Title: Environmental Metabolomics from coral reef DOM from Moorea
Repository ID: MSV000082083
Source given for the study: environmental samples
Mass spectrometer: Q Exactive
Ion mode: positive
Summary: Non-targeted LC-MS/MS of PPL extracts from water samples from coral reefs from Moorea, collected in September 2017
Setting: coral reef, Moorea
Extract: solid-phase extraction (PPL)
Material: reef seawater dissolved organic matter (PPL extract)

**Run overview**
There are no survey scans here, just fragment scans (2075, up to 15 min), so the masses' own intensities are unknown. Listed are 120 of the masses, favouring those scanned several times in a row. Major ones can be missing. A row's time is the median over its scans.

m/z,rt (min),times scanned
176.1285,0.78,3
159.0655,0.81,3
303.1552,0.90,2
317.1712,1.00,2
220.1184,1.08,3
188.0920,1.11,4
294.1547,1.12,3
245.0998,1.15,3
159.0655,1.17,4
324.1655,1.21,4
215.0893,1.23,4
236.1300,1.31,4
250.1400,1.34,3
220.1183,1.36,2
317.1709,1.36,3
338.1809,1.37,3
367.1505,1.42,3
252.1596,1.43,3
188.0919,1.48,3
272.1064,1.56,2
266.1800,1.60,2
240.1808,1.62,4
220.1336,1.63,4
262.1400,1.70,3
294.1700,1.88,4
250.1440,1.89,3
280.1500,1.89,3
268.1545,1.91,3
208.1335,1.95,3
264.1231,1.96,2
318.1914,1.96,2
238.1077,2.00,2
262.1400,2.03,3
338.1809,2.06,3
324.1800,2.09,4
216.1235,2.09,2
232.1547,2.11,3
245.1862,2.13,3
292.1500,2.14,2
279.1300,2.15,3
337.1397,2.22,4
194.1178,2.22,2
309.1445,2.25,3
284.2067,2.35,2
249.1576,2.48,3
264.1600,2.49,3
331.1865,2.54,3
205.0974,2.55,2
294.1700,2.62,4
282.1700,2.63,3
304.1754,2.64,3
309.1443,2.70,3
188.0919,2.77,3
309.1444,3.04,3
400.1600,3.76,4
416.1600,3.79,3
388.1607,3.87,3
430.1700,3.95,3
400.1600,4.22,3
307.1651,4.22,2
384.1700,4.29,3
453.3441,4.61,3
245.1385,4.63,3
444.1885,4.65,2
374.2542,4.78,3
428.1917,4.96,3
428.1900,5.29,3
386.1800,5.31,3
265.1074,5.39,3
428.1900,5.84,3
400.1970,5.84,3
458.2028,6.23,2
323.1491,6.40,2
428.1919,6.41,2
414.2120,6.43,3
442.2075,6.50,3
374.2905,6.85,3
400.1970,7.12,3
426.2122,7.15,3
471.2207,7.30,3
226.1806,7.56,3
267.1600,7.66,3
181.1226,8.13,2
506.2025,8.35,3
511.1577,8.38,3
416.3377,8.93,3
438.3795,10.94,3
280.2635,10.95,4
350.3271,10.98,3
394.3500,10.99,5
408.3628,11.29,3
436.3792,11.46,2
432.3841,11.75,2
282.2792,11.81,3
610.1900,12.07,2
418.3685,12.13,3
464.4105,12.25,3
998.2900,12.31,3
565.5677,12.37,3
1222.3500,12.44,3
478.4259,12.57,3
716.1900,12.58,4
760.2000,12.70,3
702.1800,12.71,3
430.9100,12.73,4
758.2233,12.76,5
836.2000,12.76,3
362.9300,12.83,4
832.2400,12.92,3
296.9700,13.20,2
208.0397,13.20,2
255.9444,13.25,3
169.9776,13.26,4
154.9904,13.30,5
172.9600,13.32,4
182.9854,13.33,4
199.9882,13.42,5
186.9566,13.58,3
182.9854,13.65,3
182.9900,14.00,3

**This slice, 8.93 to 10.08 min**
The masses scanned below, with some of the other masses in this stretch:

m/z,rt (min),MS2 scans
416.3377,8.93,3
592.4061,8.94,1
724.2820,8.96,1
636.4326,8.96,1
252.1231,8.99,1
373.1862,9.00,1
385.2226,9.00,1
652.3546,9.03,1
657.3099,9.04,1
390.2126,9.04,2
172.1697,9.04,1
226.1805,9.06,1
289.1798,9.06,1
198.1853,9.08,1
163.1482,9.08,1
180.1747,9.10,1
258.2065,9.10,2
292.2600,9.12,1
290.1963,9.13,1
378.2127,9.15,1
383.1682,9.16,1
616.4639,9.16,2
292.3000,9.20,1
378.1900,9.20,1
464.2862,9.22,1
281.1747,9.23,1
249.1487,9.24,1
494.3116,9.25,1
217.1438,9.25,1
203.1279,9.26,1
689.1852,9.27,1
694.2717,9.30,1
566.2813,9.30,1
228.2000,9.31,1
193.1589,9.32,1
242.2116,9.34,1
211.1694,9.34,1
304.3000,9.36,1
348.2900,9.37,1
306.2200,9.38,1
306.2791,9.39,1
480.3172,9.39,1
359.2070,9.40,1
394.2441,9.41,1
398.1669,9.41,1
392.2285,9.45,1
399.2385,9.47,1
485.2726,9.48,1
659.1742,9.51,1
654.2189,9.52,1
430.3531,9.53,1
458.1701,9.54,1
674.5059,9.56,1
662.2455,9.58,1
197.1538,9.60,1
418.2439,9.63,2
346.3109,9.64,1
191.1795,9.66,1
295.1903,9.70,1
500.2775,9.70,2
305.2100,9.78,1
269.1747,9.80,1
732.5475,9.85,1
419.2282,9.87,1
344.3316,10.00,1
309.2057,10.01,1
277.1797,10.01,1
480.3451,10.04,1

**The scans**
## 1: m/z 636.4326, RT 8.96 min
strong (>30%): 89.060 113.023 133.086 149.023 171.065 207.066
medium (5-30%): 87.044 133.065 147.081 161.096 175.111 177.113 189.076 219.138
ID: C32H62NO11+; most likely C32H58O11 as [M+NH4]+. No structure assigned. A better scan would help confirm this.
Annotated peaks: 87.044 = C4H7O2+ | 89.060 = C4H9O2+ | 113.023 = C5H5O3+ | 133.065 = C9H9O+ | 133.086 = C6H13O3+ | 147.081 = C10H11O+ | 149.023 = C8H5O3+ | 161.096 = C11H13O+ | 171.065 = C8H11O4+ | 175.111 = C12H15O+ | 177.113 = C8H17O4+ | 189.076 = C8H13O5+ | 207.066 = C11H11O4+ | 219.138 = C14H19O2+

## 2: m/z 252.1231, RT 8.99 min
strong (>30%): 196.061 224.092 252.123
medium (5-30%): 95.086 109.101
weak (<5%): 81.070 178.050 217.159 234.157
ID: [M+H]+ of C13H17NO4, probably CCOC(=O)c1cc(C(=O)OCC)c(C)nc1C.
Annotated peaks: 81.070 = C6H9+ | 95.086 = C7H11+ | 109.101 = C8H13+ | 178.050 = C9H8NO3+ (C4H10O lost) | 196.061 = C9H10NO4+ (C4H8 lost) | 224.092 = C11H14NO4+ (C2H4 lost) | 252.123 = C13H18NO4+ precursor
Structure candidates for C13H17NO4 [M+H]+, most likely first: CCOC(=O)c1cc(C(=O)OCC)c(C)nc1C, p=71% | diethyl 2-ethylpyridine-3,5-dicarboxylate, CCOC(=O)c1cnc(CC)c(C(=O)OCC)c1, p=8% | other, p=21%

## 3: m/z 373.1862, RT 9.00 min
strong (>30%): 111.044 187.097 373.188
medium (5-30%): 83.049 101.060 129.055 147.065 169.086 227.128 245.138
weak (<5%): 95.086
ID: Composition C18H29O8+; not identified further.
Annotated peaks: 83.049 = C5H7O+ | 95.086 = C7H11+ | 101.060 = C5H9O2+ | 111.044 = C6H7O2+ | 129.055 = C6H9O3+ | 147.065 = C6H11O4+ | 169.086 = C9H13O3+ | 187.097 = C9H15O4+ | 227.128 = C12H19O4+ | 245.138 = C12H21O5+ | 373.188 = C18H29O8+ precursor

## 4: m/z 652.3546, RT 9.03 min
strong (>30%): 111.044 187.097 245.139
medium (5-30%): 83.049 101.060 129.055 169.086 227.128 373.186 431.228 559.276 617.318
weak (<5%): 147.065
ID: C30H54NO14+; most likely C30H50O14 as [M+NH4]+. No structure assigned. Class: Carboxylic acids and derivatives.
Annotated peaks: 83.049 = C5H7O+ | 101.060 = C5H9O2+ | 111.044 = C6H7O2+ | 129.055 = C6H9O3+ | 147.065 = C6H11O4+ | 169.086 = C9H13O3+ | 187.097 = C9H15O4+ | 227.128 = C12H19O4+ | 245.139 = C12H21O5+ | 373.186 = C18H29O8+ | 431.228 = C21H35O9+ | 559.276 = C27H43O12+ | 617.318 = C30H49O13+ (H2O + NH3 lost)

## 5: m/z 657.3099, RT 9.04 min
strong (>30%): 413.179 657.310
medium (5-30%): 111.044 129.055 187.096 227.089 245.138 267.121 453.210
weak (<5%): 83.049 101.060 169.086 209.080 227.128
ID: Appears at about the same time as scan 4, and together they fit one molecule, C30H50O14, as [M+NH4]+ there and [M+Na]+ here. That would make the ion C30H50NaO14+.
Annotated peaks: 83.049 = C5H7O+ | 101.060 = C5H9O2+ | 111.044 = C6H7O2+ | 129.055 = C6H9O3+ | 169.086 = C9H13O3+ | 187.096 = C9H15O4+ | 209.080 = C9H14NaO4+ | 227.089 = C9H16NaO5+ | 227.128 = C12H19O4+ | 245.138 = C12H21O5+ | 267.121 = C12H20NaO5+ | 413.179 = C18H30NaO9+ | 453.210 = C21H34NaO9+ | 657.310 = C30H50NaO14+ precursor

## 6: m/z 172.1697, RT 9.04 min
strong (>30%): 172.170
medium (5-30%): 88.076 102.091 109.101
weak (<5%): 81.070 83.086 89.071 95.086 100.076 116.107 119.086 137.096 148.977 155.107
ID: C10H22NO+; most likely C10H21NO as [M+H]+. No structure assigned.
Annotated peaks: 81.070 = C6H9+ | 83.086 = C6H11+ (C4H11NO lost) | 88.076 = C4H10NO+ (C6H12 lost) | 95.086 = C7H11+ | 100.076 = C5H10NO+ (C5H12 lost) | 102.091 = C5H12NO+ (C5H10 lost) | 109.101 = C8H13+ | 116.107 = C6H14NO+ (C4H8 lost) | 172.170 = C10H22NO+ precursor
Structure candidates for C10H21NO [M+H]+, most likely first: Decanamide, CCCCCCCCCC(N)=O, p=19% | other, p=81%

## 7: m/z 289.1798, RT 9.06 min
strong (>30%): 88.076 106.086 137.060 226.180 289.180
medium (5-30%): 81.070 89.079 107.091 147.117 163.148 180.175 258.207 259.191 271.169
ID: Ion formula probably C18H25O3+.

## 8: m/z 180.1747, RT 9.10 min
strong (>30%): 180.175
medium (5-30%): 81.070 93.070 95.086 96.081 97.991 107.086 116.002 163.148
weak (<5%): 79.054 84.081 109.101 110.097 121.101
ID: Composition C12H22N+; not identified further. Possibly formed in the source.
Annotated peaks: 79.054 = C6H7+ | 81.070 = C6H9+ (C6H13N lost) | 84.081 = C5H10N+ (C7H12 lost) | 93.070 = C7H9+ (C5H13N lost) | 95.086 = C7H11+ (C5H11N lost) | 96.081 = C6H10N+ (C6H12 lost) | 107.086 = C8H11+ (C4H11N lost) | 109.101 = C8H13+ (C4H9N lost) | 110.097 = C7H12N+ (C5H10 lost) | 121.101 = C9H13+ (C3H9N lost) | 163.148 = C12H19+ (NH3 lost) | 180.175 = C12H22N+ precursor

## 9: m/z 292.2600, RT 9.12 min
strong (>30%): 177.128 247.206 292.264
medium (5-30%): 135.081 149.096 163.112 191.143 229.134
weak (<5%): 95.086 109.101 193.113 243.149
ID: No confident formula. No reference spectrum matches.

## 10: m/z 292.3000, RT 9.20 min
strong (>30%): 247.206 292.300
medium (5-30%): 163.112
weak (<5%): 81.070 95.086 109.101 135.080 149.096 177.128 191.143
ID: Small ions: 95.086 C7H11+, 81.070 C6H9+. No confident formula. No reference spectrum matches.

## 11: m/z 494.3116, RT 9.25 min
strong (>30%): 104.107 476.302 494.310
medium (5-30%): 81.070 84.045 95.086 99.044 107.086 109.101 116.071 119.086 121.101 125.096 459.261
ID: Composition C27H44NO7+; not identified further.
Annotated peaks: 81.070 = C6H9+ | 84.045 = C4H6NO+ | 95.086 = C7H11+ | 99.044 = C5H7O2+ | 104.107 = C5H14NO+ | 107.086 = C8H11+ | 109.101 = C8H13+ | 116.071 = C5H10NO2+ | 119.086 = C9H11+ | 121.101 = C9H13+ | 125.096 = C8H13O+ | 476.302 = C27H42NO6+ (H2O lost) | 494.310 = C27H44NO7+ precursor

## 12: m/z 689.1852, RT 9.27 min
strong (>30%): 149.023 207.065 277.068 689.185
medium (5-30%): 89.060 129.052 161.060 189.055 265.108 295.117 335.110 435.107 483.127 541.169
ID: Small ions: 89.060 C4H9O2+. Candidate ion formulas, none certain: C34H34NaO14+, score 0.30. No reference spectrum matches.

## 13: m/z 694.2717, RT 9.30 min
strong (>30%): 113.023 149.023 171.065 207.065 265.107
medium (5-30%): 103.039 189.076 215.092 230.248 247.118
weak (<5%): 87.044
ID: Candidate ion formulas, none certain: C33H44NO15+, score 0.77. If right, neutral C33H40O15, [M+NH4]+. Assuming C33H44NO15+: assigned ions: 265.107 C14H17O5+, 247.118 C11H19O6+, 230.248 C14H32NO+, 215.092 C10H15O5+, 207.065 C11H11O4+, 189.076 C8H13O5+, 171.065 C8H11O4+, 149.023 C8H5O3+, 113.023 C5H5O3+, 103.039 C4H7O3+, 87.044 C4H7O2+. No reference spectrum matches.

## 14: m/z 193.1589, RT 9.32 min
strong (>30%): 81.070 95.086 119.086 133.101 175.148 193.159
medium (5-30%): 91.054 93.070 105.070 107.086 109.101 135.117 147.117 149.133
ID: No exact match. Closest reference: FA 14:1 ([M+H-H2O]+ 209.1900), shifted by -16.0313 (-CH4). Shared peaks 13, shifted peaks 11. That gives C13H21O+. Treat the relationship as a lead only.
Annotated peaks: 81.070 = C6H9+ | 91.054 = C7H7+ | 93.070 = C7H9+ | 95.086 = C7H11+ (C6H10O lost) | 105.070 = C8H9+ (C5H12O lost) | 107.086 = C8H11+ (C5H10O lost) | 109.101 = C8H13+ (C5H8O lost) | 119.086 = C9H11+ (C4H10O lost) | 133.101 = C10H13+ (C3H8O lost) | 135.117 = C10H15+ (C3H6O lost) | 147.117 = C11H15+ (C2H6O lost) | 149.133 = C11H17+ (C2H4O lost) | 175.148 = C13H19+ (H2O lost) | 193.159 = C13H21O+ precursor

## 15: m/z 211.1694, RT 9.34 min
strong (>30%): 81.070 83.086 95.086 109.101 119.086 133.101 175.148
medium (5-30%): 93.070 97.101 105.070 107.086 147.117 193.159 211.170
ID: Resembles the [M+H-H2O]+ spectrum of 3-hydroxylauric acid (CCCCCCCCCC(O)CC(=O)O, m/z 199.1693); the precursor differs by +C. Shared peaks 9, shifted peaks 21. That gives C13H23O2+. The formula is firmer than the structure.
Annotated peaks: 81.070 = C6H9+ | 83.086 = C6H11+ | 93.070 = C7H9+ | 95.086 = C7H11+ | 97.101 = C7H13+ | 105.070 = C8H9+ | 107.086 = C8H11+ | 109.101 = C8H13+ | 133.101 = C10H13+ | 147.117 = C11H15+ | 175.148 = C13H19+ (2 H2O lost) | 193.159 = C13H21O+ (H2O lost) | 211.170 = C13H23O2+ precursor

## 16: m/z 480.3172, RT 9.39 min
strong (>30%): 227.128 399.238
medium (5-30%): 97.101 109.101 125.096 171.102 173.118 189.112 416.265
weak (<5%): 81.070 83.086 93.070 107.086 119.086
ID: C23H46NO9+; most likely C23H42O9 as [M+NH4]+. No structure assigned.
Annotated peaks: 81.070 = C6H9+ | 83.086 = C6H11+ | 93.070 = C7H9+ | 97.101 = C7H13+ | 107.086 = C8H11+ | 109.101 = C8H13+ | 119.086 = C9H11+ | 125.096 = C8H13O+ | 171.102 = C9H15O3+ | 173.118 = C9H17O3+ | 189.112 = C9H17O4+ | 227.128 = C12H19O4+ | 399.238 = C21H35O7+ | 416.265 = C21H38NO7+

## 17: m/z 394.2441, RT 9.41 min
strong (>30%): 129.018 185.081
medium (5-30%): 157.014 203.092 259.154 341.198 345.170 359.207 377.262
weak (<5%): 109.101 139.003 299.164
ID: C18H36NO8+; most likely C18H32O8 as [M+NH4]+. No structure assigned. Class: Carboxylic acids and derivatives.
Annotated peaks: 109.101 = C8H13+ | 129.018 = C5H5O4+ | 157.014 = C6H5O5+ | 185.081 = C9H13O4+ | 203.092 = C9H15O5+ | 259.154 = C13H23O5+ | 359.207 = C18H31O7+ (H2O + NH3 lost)

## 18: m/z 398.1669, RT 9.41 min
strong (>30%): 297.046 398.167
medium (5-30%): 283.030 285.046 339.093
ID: Candidate ion formulas, none certain: C16H32NO6S2+, score 0.29. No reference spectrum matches.

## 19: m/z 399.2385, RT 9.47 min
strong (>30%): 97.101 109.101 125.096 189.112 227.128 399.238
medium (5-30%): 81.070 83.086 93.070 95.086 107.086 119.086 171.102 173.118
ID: C21H35O7+; most likely C21H34O7 as [M+H]+. No structure assigned.
Annotated peaks: 81.070 = C6H9+ | 83.086 = C6H11+ | 93.070 = C7H9+ | 95.086 = C7H11+ | 97.101 = C7H13+ | 107.086 = C8H11+ | 109.101 = C8H13+ | 119.086 = C9H11+ | 125.096 = C8H13O+ | 171.102 = C9H15O3+ | 173.118 = C9H17O3+ | 189.112 = C9H17O4+ | 227.128 = C12H19O4+ | 399.238 = C21H35O7+ precursor

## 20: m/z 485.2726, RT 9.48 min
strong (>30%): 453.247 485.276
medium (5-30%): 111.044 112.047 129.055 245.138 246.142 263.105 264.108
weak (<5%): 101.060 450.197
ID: C23H42NaO9+; most likely C23H42O9 as [M+Na]+. No structure assigned. A better scan would help confirm this.
Annotated peaks: 101.060 = C5H9O2+ | 111.044 = C6H7O2+ | 129.055 = C6H9O3+ | 245.138 = C12H21O5+ | 453.247 = C22H38NaO8+ (CH4O lost) | 485.276 = C23H42NaO9+ precursor

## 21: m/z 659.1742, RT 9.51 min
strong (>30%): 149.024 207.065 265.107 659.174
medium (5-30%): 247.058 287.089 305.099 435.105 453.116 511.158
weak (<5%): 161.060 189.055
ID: C33H32NaO13+; most likely C33H32O13 as [M+Na]+. No structure assigned. Class: Carboxylic acids and derivatives. Another ion of the same compound would help confirm this.
Annotated peaks: 149.024 = C8H5O3+ | 161.060 = C10H9O2+ | 189.055 = C11H9O3+ | 207.065 = C11H11O4+ | 247.058 = C11H12NaO5+ | 265.107 = C14H17O5+ | 287.089 = C14H16NaO5+ | 305.099 = C14H18NaO6+ | 435.105 = C22H20NaO8+ | 453.116 = C22H22NaO9+ | 511.158 = C25H28NaO10+ | 659.174 = C33H32NaO13+ precursor

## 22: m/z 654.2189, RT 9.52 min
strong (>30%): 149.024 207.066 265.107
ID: Comes out with scan 21, and the two masses fit one molecule, C33H32O13, as [M+Na]+ there and [M+NH4]+ here. The ion is then C33H36NO13+.
Annotated peaks: 149.024 = C8H5O3+ | 207.066 = C11H11O4+ | 265.107 = C14H17O5+

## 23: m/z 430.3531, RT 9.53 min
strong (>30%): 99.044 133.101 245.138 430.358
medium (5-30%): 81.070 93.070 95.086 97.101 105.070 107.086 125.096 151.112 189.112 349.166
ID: Ion formula probably C24H48NO5+.
Annotated peaks: 81.070 = C6H9+ | 93.070 = C7H9+ | 95.086 = C7H11+ | 97.101 = C7H13+ | 99.044 = C5H7O2+ | 105.070 = C8H9+ | 107.086 = C8H11+ | 125.096 = C8H13O+ | 133.101 = C10H13+ | 151.112 = C10H15O+ | 189.112 = C9H17O4+ | 245.138 = C12H21O5+ | 430.358 = C24H48NO5+ precursor

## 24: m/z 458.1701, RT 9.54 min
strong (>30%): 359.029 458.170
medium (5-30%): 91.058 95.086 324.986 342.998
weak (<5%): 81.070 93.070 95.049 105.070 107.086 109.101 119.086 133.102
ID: Reads as siloxane background ion. A better scan would help confirm this.

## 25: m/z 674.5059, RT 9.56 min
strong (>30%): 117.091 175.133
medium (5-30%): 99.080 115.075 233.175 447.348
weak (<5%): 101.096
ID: [M+NH4]+ of C33H68O12, probably PPG (11), CC(O)COC(C)COC(C)COC(C)COC(C)COC(C)COC(C)COC(C)COC(C)COC(C)COC(C)CO. Class: Organooxygen compounds.
Annotated peaks: 99.080 = C6H11O+ | 101.096 = C6H13O+ | 115.075 = C6H11O2+ | 117.091 = C6H13O2+ | 175.133 = C9H19O3+ | 233.175 = C12H25O4+
Structure candidates for C33H68O12 [M+NH4]+, most likely first: PPG (11), CC(O)COC(C)COC(C)COC(C)COC(C)COC(C)COC(C)COC(C)COC(C)COC(C)COC(C)CO, p=71% | other, p=29%

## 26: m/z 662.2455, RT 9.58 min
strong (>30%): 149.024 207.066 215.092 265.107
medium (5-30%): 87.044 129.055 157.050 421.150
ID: Candidate ion formulas, none certain: C32H40NO14+, score 0.80. If right, neutral C32H36O14, [M+NH4]+. Assuming C32H40NO14+: fragment formulas: 421.150 C21H25O9+, 265.107 C14H17O5+, 215.092 C10H15O5+, 207.066 C11H11O4+, 157.050 C7H9O4+, 149.024 C8H5O3+, 129.055 C6H9O3+, 87.044 C4H7O2+. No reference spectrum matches.

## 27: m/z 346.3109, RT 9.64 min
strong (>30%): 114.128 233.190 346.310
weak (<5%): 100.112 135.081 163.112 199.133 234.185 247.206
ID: C23H40NO+; most likely C23H39NO as [M+H]+. No structure assigned.
Annotated peaks: 100.112 = C6H14N+ | 114.128 = C7H16N+ | 135.081 = C9H11O+ | 163.112 = C11H15O+ | 233.190 = C16H25O+ | 234.185 = C15H24NO+ | 247.206 = C17H27O+ (C6H13N lost) | 346.310 = C23H40NO+ precursor

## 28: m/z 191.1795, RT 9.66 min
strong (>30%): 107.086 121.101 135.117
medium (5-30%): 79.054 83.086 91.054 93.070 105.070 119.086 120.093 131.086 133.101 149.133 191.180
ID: Composition C14H23+; not identified further.
Annotated peaks: 79.054 = C6H7+ | 83.086 = C6H11+ | 91.054 = C7H7+ | 93.070 = C7H9+ (C7H14 lost) | 105.070 = C8H9+ (C6H14 lost) | 107.086 = C8H11+ (C6H12 lost) | 119.086 = C9H11+ (C5H12 lost) | 121.101 = C9H13+ (C5H10 lost) | 133.101 = C10H13+ (C4H10 lost) | 135.117 = C10H15+ (C4H8 lost) | 149.133 = C11H17+ (C3H6 lost) | 191.180 = C14H23+ precursor

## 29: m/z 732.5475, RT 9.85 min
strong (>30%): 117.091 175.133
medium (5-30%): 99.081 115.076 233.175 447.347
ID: [M+NH4]+ of C36H74O13, probably PPG (12), CC(O)COC(C)COC(C)COC(C)COC(C)COC(C)COC(C)COC(C)COC(C)COC(C)COC(C)COC(C)CO.
Annotated peaks: 99.081 = C6H11O+ | 115.076 = C6H11O2+ | 117.091 = C6H13O2+ | 175.133 = C9H19O3+ | 233.175 = C12H25O4+
Structure candidates for C36H74O13 [M+NH4]+, most likely first: PPG (12), CC(O)COC(C)COC(C)COC(C)COC(C)COC(C)COC(C)COC(C)COC(C)COC(C)COC(C)COC(C)CO, p=89% | other, p=11%

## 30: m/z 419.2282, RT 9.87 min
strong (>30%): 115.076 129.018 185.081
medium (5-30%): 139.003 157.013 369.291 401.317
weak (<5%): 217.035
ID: C20H35O9+; most likely C20H34O9 as [M+H]+. No structure assigned. Class: Carboxylic acids and derivatives.
Annotated peaks: 115.076 = C6H11O2+ | 129.018 = C5H5O4+ | 157.013 = C6H5O5+ | 185.081 = C9H13O4+ | 217.035 = C8H9O7+
Structure candidates for C20H34O9 [M+H]+, most likely first: CCCCOC(=O)COC(=O)CC(O)(CC(=O)OCCCC)C(=O)OCCCC, p=9% | CCCCOC(=O)COC(=O)C(O)(CC(=O)OCCCC)CC(=O)OCCCC, p=7% | other, p=84%

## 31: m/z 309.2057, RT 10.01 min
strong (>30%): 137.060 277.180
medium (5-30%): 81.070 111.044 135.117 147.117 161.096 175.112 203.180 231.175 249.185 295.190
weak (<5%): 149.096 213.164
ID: C18H29O4+; most likely C18H28O4 as [M+H]+. No structure assigned.
Annotated peaks: 81.070 = C6H9+ | 111.044 = C6H7O2+ | 135.117 = C10H15+ | 137.060 = C8H9O2+ | 147.117 = C11H15+ | 149.096 = C10H13O+ | 161.096 = C11H13O+ | 175.112 = C12H15O+ | 203.180 = C15H23+ | 213.164 = C16H21+ | 231.175 = C16H23O+ (C2H6O3 lost) | 249.185 = C16H25O2+ (C2H4O2 lost) | 277.180 = C17H25O3+ (CH4O lost) | 295.190 = C17H27O4+ (CH2 lost)

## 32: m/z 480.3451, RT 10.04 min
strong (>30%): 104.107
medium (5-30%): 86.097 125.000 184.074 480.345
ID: Composition C24H51NO6P+; not identified further. Class: Glycerophospholipids.
Annotated peaks: 86.097 = C5H12N+ | 104.107 = C5H14NO+ | 125.000 = C2H6O4P+ | 184.074 = C5H15NO4P+ | 480.345 = C24H51NO6P+ precursor

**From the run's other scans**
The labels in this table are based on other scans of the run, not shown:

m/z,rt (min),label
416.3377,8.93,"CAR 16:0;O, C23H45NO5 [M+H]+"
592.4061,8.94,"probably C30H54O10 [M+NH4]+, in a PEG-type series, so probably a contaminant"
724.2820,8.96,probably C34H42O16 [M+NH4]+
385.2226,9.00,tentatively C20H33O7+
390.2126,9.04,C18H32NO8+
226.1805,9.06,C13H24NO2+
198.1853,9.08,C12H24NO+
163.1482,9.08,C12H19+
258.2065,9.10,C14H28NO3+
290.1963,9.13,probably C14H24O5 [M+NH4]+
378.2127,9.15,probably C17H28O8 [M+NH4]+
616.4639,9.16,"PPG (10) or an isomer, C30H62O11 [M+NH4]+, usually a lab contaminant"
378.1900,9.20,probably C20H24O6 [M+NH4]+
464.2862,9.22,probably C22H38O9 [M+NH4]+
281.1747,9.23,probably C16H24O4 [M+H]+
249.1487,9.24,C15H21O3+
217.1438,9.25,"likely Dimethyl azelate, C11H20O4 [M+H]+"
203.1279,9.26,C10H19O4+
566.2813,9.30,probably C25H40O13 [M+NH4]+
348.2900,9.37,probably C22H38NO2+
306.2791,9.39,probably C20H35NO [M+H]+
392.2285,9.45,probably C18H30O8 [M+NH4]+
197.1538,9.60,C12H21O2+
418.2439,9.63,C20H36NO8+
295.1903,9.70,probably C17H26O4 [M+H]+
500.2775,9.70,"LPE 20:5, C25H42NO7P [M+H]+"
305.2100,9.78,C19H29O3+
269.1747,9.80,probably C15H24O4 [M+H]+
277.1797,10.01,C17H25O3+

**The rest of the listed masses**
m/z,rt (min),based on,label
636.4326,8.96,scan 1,"probably C32H58O11 [M+NH4]+, in a PEG-type series, so probably a contaminant"
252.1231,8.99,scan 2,"likely CCOC(=O)c1cc(C(=O)OCC)c(C)nc1C, C13H17NO4 [M+H]+"
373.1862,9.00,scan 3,C18H29O8+
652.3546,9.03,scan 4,probably C30H50O14 [M+NH4]+
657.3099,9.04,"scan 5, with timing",probably [M+Na]+ of the molecule that gives 652.3546 (C30H50O14)
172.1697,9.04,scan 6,probably C10H21NO [M+H]+
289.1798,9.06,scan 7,tentatively C18H25O3+
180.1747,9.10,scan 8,C12H22N+
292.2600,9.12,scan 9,not assigned
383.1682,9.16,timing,probably [M+Na]+ of the molecule that gives 378.2127 (C17H28O8)
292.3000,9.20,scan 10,not assigned
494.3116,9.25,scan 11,C27H44NO7+
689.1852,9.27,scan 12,not assigned
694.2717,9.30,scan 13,not assigned
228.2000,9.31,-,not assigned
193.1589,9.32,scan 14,C13H21O+
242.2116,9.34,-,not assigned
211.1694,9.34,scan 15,C13H23O2+
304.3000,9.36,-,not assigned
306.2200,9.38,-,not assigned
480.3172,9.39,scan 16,probably C23H42O9 [M+NH4]+
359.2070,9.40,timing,probably [M+H-H2O]+ of the molecule that gives 394.2441 (C18H32O8)
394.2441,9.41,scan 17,probably C18H32O8 [M+NH4]+
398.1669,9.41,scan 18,not assigned
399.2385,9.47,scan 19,probably C21H34O7 [M+H]+
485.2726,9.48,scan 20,probably C23H42O9 [M+Na]+
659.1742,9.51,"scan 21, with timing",probably [M+Na]+ of the molecule that gives 654.2189 (C33H32O13)
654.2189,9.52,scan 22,probably C33H32O13 [M+NH4]+
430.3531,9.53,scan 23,tentatively C24H48NO5+
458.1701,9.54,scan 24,probably a siloxane background ion
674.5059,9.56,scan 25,"likely PPG (11), C33H68O12 [M+NH4]+, usually a lab contaminant"
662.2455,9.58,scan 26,not assigned
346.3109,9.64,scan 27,probably C23H39NO [M+H]+
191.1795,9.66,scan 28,C14H23+
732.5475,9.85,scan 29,"likely PPG (12), C36H74O13 [M+NH4]+, usually a lab contaminant"
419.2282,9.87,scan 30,probably C20H34O9 [M+H]+
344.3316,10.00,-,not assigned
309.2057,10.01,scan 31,probably C18H28O4 [M+H]+
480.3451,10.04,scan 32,C24H51NO6P+

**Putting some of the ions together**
- At 9.03 min, 2 masses probably come from one molecule, C30H50O14: 652.3546 [M+NH4]+ and 657.3099 [M+Na]+.
- At 9.15 min, 2 masses probably come from one molecule, C17H28O8: 378.2127 [M+NH4]+ and 383.1682 [M+Na]+.
- At 9.41 min, 2 masses probably come from one molecule, C18H32O8: 394.2441 [M+NH4]+ and 359.2070 [M+H-H2O]+.
- At 9.52 min, 2 masses probably come from one molecule, C33H32O13: 654.2189 [M+NH4]+ and 659.1742 [M+Na]+.